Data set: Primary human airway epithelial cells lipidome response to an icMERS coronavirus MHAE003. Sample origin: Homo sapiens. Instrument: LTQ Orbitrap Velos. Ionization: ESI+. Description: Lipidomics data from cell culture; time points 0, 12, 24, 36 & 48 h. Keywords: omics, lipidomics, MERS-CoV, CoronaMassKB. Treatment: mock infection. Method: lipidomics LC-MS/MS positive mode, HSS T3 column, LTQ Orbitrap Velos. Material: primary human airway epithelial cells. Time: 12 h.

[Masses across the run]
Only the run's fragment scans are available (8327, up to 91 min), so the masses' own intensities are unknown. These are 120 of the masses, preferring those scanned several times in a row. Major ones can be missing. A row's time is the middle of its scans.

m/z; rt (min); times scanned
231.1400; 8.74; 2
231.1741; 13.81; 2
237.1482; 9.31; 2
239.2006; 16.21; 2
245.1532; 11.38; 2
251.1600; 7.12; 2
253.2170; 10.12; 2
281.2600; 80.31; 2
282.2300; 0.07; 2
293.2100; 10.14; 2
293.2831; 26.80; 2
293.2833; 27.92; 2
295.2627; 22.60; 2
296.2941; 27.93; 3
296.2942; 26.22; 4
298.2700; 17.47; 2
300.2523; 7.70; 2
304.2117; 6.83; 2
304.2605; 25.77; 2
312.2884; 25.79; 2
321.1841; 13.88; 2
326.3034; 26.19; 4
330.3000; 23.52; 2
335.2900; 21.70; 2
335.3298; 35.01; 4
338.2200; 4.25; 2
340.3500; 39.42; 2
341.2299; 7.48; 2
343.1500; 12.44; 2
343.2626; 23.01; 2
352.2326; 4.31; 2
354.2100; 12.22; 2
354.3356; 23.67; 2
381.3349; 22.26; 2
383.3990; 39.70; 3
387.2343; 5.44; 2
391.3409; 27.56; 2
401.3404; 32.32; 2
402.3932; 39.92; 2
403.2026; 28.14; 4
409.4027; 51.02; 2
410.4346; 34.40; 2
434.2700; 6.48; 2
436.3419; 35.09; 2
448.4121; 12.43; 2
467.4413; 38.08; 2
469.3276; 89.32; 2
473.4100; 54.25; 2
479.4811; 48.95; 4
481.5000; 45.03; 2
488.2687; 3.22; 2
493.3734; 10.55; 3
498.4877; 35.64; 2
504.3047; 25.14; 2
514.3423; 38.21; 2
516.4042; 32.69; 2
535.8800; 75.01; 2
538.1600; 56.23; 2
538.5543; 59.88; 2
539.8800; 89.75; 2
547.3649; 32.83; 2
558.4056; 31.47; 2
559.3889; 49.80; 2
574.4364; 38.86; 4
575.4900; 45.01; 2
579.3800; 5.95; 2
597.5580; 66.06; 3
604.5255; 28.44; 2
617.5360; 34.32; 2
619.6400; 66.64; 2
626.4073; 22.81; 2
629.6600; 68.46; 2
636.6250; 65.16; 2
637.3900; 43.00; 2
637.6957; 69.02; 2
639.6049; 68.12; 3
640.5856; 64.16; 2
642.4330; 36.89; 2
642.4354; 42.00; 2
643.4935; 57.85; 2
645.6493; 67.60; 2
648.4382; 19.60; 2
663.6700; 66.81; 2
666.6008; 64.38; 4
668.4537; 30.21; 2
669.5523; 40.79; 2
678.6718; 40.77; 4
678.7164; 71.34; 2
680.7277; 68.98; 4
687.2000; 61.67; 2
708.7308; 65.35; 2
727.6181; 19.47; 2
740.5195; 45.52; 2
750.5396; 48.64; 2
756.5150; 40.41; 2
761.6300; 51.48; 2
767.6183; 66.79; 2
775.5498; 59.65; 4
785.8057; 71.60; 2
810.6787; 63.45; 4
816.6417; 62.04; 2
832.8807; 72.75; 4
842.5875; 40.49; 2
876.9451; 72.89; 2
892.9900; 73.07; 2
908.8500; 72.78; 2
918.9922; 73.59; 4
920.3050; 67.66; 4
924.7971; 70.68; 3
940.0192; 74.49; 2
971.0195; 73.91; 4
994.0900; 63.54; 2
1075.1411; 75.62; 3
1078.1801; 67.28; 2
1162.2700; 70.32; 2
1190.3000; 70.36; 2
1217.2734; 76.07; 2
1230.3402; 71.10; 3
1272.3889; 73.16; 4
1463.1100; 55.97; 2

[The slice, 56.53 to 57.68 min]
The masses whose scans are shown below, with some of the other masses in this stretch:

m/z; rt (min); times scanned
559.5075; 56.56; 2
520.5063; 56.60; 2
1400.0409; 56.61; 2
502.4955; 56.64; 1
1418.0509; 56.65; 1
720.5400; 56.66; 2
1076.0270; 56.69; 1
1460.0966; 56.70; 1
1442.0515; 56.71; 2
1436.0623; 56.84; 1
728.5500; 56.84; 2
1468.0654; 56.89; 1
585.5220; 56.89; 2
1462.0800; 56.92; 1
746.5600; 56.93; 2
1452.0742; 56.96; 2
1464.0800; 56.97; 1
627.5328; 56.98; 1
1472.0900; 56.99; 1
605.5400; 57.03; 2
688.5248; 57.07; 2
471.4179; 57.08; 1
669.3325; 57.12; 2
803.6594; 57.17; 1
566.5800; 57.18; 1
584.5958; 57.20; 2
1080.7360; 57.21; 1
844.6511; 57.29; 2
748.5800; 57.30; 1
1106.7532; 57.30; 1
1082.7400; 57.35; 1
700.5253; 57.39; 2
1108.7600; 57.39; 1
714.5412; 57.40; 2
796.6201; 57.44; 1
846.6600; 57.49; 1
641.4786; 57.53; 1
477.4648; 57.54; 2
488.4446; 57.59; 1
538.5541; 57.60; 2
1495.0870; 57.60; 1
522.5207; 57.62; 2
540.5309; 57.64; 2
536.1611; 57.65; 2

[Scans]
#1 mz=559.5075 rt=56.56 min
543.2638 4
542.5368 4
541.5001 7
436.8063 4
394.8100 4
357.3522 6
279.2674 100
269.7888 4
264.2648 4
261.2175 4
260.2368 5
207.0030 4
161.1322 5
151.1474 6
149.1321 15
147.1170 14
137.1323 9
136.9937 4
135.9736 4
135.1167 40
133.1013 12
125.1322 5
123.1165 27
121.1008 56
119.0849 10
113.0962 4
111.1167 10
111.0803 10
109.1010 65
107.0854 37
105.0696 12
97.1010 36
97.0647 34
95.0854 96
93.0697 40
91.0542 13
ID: Best ion formula, uncertain: C37H67O3+.
Fragment ions:
  541.5001 C37H65O2+ loss of H2O
  357.3522 C26H45+
  279.2674 C19H35O+
  161.1322 C12H17+
  151.1474 C11H19+
  149.1321 C11H17+
  147.1170 C11H15+
  137.1323 C10H17+
  135.1167 C10H15+
  133.1013 C10H13+
  125.1322 C9H17+
  123.1165 C9H15+
  121.1008 C9H13+
  119.0849 C9H11+
  113.0962 C7H13O+
  111.1167 C8H15+
  111.0803 C7H11O+
  109.1010 C8H13+
  107.0854 C8H11+
  105.0696 C8H9+
  97.1010 C7H13+
  97.0647 C6H9O+
  95.0854 C7H11+
  93.0697 C7H9+
  91.0542 C7H7+

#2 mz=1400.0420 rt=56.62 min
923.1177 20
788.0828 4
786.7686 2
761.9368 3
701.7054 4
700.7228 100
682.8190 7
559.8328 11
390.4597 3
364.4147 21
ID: Best ion formula, uncertain: C78H149N2O14P2+. Another ion of the same compound would help confirm this. Much of the strong signal is not assigned to this ion.

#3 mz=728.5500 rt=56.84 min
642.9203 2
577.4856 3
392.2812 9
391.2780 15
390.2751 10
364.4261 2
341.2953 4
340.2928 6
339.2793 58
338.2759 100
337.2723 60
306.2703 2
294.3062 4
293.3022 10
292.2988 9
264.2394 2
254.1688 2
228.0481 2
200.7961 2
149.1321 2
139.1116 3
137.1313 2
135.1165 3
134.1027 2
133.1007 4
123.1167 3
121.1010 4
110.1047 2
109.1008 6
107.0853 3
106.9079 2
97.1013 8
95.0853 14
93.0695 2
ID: By mass alone: 109.1008 C8H13+, 97.1013 C7H13+, 95.0853 C7H11+.

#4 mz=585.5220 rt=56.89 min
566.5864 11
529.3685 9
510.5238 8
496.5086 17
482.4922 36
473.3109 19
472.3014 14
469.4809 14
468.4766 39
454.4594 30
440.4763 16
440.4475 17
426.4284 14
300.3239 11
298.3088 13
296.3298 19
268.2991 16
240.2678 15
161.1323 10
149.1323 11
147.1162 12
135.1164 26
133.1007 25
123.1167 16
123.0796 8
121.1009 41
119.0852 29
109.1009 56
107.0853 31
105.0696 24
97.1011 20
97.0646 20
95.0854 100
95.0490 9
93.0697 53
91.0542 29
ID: Best ion formula, uncertain: C39H69O3+.
Fragment ions:
  161.1323 C12H17+
  149.1323 C11H17+
  147.1162 C11H15+
  135.1164 C10H15+
  133.1007 C10H13+
  123.1167 C9H15+
  123.0796 C8H11O+
  121.1009 C9H13+
  119.0852 C9H11+
  109.1009 C8H13+
  107.0853 C8H11+
  105.0696 C8H9+
  97.1011 C7H13+
  97.0646 C6H9O+
  95.0854 C7H11+
  95.0490 C6H7O+
  93.0697 C7H9+
  91.0542 C7H7+

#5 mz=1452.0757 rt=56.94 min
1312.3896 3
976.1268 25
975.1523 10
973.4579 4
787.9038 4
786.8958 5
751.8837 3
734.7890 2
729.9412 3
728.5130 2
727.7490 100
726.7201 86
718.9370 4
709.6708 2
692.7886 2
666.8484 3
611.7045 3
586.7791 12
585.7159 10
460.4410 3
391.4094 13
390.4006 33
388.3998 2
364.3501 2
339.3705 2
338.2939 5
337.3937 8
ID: Best ion formula, uncertain: C82H153N2O14P2+. Another ion of the same compound would help confirm this. Much of the strong signal is not assigned to this ion.

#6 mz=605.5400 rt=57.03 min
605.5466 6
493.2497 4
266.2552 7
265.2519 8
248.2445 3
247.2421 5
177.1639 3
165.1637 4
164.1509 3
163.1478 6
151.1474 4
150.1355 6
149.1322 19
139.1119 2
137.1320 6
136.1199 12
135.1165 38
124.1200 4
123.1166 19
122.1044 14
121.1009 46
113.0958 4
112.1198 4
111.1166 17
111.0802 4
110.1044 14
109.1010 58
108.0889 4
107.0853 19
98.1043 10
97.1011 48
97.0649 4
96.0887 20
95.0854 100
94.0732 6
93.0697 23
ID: By mass alone: 163.1478 C12H19+, 149.1322 C11H17+, 137.1320 C10H17+, 135.1165 C10H15+, 123.1166 C9H15+, 121.1009 C9H13+, 111.1166 C8H15+, 109.1010 C8H13+, 107.0853 C8H11+, 97.1011 C7H13+, 95.0854 C7H11+, 93.0697 C7H9+. Ranked ion formulas (unconfirmed): C39H74O2P+ 0.83. If right, neutral C39H73O2P, [M+H]+.

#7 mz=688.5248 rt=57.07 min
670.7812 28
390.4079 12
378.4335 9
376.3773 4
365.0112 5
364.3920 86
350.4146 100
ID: Best ion formula, uncertain: C38H75NO7P+. Much of the strong signal is not assigned to this ion.

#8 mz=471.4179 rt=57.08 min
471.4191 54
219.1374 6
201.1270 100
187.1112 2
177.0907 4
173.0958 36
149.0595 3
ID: Best ion formula, uncertain: C32H55O2+. (p = 0.66).
Fragment ions:
  471.4191 precursor
  219.1374 C14H19O2+
  201.1270 C14H17O+
  177.0907 C11H13O2+
  173.0958 C12H13O+

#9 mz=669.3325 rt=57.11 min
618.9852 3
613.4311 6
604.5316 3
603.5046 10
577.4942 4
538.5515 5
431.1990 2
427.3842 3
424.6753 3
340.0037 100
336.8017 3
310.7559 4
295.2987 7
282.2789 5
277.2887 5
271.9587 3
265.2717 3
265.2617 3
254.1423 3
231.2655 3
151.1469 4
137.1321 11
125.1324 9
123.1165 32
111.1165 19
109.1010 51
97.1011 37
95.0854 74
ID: By mass alone: 137.1321 C10H17+, 125.1324 C9H17+, 123.1165 C9H15+, 111.1165 C8H15+, 109.1010 C8H13+, 97.1011 C7H13+, 95.0854 C7H11+.

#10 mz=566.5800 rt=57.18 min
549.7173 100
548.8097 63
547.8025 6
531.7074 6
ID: Likely inorganic or metal-containing ion. (p = 0.65)

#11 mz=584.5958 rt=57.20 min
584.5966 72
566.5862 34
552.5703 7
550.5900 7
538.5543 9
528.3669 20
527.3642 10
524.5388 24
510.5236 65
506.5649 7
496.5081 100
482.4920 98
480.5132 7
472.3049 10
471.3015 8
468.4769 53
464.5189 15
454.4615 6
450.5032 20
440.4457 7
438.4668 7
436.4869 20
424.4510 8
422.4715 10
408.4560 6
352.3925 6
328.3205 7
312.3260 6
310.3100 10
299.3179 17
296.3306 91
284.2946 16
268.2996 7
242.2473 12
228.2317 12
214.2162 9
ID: Best ion formula, uncertain: C37H78NO3+. (p = 0.64).
Fragment ions:
  584.5966 precursor
  566.5862 C37H76NO2+ loss of H2O
  552.5703 C36H74NO2+ loss of CH4O
  538.5543 C35H72NO2+ loss of C2H6O
  524.5388 C34H70NO2+ loss of C3H8O
  510.5236 C33H68NO2+ loss of C4H10O
  506.5649 C35H72N+ loss of C2H6O3
  496.5081 C32H66NO2+ loss of C5H12O
  482.4920 C31H64NO2+
  480.5132 C32H66NO+
  468.4769 C30H62NO2+
  464.5189 C32H66N+
  454.4615 C29H60NO2+
  450.5032 C31H64N+
  440.4457 C28H58NO2+
  438.4668 C29H60NO+
  436.4869 C30H62N+
  424.4510 C28H58NO+
  422.4715 C29H60N+
  408.4560 C28H58N+
  352.3925 C24H50N+
  328.3205 C20H42NO2+
  312.3260 C20H42NO+
  310.3100 C20H40NO+
  296.3306 C20H42N+
  284.2946 C18H38NO+
  268.2996 C18H38N+
  242.2473 C15H32NO+
  228.2317 C14H30NO+
  214.2162 C13H28NO+

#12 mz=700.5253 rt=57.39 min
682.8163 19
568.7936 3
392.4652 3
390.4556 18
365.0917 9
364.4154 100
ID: Best ion formula, uncertain: C39H75NO7P+. Much of the strong signal is not assigned to this ion.

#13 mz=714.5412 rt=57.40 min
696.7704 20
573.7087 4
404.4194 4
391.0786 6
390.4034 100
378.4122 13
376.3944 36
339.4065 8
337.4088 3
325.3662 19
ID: Ion formula C40H77NO7P+; adduct and structure open. This scan alone may not settle the call. Much of the strong signal is not assigned to this ion.

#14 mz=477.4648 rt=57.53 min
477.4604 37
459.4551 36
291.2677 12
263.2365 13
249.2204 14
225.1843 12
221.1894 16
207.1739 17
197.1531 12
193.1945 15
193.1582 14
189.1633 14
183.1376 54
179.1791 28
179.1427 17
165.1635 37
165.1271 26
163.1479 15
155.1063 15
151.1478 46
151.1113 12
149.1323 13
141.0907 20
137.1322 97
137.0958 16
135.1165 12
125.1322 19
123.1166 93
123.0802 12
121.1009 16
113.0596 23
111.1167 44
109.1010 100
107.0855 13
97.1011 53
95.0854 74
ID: Ion formula C32H61O2+; adduct and structure open. (p = 0.95).
Fragment ions:
  477.4604 precursor
  459.4551 C32H59O+ loss of H2O
  291.2677 C20H35O+
  263.2365 C18H31O+
  249.2204 C17H29O+
  225.1843 C14H25O2+
  221.1894 C15H25O+
  207.1739 C14H23O+
  197.1531 C12H21O2+
  193.1945 C14H25+
  193.1582 C13H21O+
  189.1633 C14H21+
  183.1376 C11H19O2+
  179.1791 C13H23+
  179.1427 C12H19O+
  165.1635 C12H21+
  165.1271 C11H17O+
  163.1479 C12H19+
  155.1063 C9H15O2+
  151.1478 C11H19+
  151.1113 C10H15O+
  149.1323 C11H17+
  141.0907 C8H13O2+
  137.1322 C10H17+
  137.0958 C9H13O+
  135.1165 C10H15+
  125.1322 C9H17+
  123.1166 C9H15+
  123.0802 C8H11O+
  121.1009 C9H13+
  113.0596 C6H9O2+
  111.1167 C8H15+
  109.1010 C8H13+
  107.0855 C8H11+
  97.1011 C7H13+
  95.0854 C7H11+

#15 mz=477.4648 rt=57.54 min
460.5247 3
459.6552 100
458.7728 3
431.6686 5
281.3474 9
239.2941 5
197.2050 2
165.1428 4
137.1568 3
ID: Ion formula C32H61O2+; adduct and structure open. This scan alone may not settle the call. Much of the strong signal is not assigned to this ion.

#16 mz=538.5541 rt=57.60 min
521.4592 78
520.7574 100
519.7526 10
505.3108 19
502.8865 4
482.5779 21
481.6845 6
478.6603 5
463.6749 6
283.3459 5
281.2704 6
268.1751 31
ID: Ion formula C35H72NO2+; adduct and structure open. This scan alone may not settle the call.

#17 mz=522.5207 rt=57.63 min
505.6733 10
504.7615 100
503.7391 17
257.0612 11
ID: Likely inorganic or metal-containing ion. (p = 0.65)

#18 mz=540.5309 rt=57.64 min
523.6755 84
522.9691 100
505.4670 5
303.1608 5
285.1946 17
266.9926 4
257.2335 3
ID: Likely inorganic or metal-containing ion. (p = 0.65)

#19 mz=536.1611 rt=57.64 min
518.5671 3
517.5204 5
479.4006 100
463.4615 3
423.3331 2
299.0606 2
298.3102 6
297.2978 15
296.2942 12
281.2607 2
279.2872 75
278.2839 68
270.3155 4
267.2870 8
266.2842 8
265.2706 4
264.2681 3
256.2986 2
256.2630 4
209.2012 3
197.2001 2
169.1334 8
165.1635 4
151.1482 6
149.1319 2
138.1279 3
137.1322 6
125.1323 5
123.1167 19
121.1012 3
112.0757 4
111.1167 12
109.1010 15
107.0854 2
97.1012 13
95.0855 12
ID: By mass alone: 151.1482 C11H19+, 137.1322 C10H17+, 125.1323 C9H17+, 123.1167 C9H15+, 111.1167 C8H15+, 109.1010 C8H13+, 97.1012 C7H13+, 95.0855 C7H11+.

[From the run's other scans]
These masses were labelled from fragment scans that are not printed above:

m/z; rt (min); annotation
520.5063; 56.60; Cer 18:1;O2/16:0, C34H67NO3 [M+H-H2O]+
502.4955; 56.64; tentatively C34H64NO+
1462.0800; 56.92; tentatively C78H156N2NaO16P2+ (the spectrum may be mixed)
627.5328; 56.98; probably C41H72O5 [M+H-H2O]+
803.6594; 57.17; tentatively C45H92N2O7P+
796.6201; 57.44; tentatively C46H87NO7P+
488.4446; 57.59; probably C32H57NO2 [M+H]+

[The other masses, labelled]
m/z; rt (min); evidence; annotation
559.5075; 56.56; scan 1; tentatively C37H67O3+
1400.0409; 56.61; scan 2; tentatively C78H149N2O14P2+ (the spectrum may be mixed)
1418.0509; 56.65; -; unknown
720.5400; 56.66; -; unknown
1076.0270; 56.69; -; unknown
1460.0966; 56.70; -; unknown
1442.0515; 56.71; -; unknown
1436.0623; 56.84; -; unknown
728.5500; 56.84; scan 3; unknown
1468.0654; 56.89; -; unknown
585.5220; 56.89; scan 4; tentatively C39H69O3+
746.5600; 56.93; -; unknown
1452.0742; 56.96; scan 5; tentatively C82H153N2O14P2+ (the spectrum may be mixed)
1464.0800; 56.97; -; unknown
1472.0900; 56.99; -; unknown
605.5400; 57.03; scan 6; unknown
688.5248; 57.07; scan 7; tentatively C38H75NO7P+ (the spectrum may be mixed)
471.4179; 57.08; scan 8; tentatively C32H55O2+
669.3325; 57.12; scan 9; unknown
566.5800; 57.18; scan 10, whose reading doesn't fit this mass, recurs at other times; unknown (perhaps background, or a peak's tail)
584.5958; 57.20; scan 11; tentatively C37H78NO3+
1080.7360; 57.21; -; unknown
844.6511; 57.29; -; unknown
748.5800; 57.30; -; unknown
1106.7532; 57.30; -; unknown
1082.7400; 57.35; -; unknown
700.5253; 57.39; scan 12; tentatively C39H75NO7P+ (the spectrum may be mixed)
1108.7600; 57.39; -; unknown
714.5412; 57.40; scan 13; probably C40H77NO7P+ (the spectrum may be mixed)
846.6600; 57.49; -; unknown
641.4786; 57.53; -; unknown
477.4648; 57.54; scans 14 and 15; C32H61O2+
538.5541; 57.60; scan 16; probably C35H72NO2+
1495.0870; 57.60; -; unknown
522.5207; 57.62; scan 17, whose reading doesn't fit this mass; unknown
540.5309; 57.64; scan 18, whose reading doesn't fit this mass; unknown
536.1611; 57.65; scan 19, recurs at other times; unknown (perhaps background, or a peak's tail)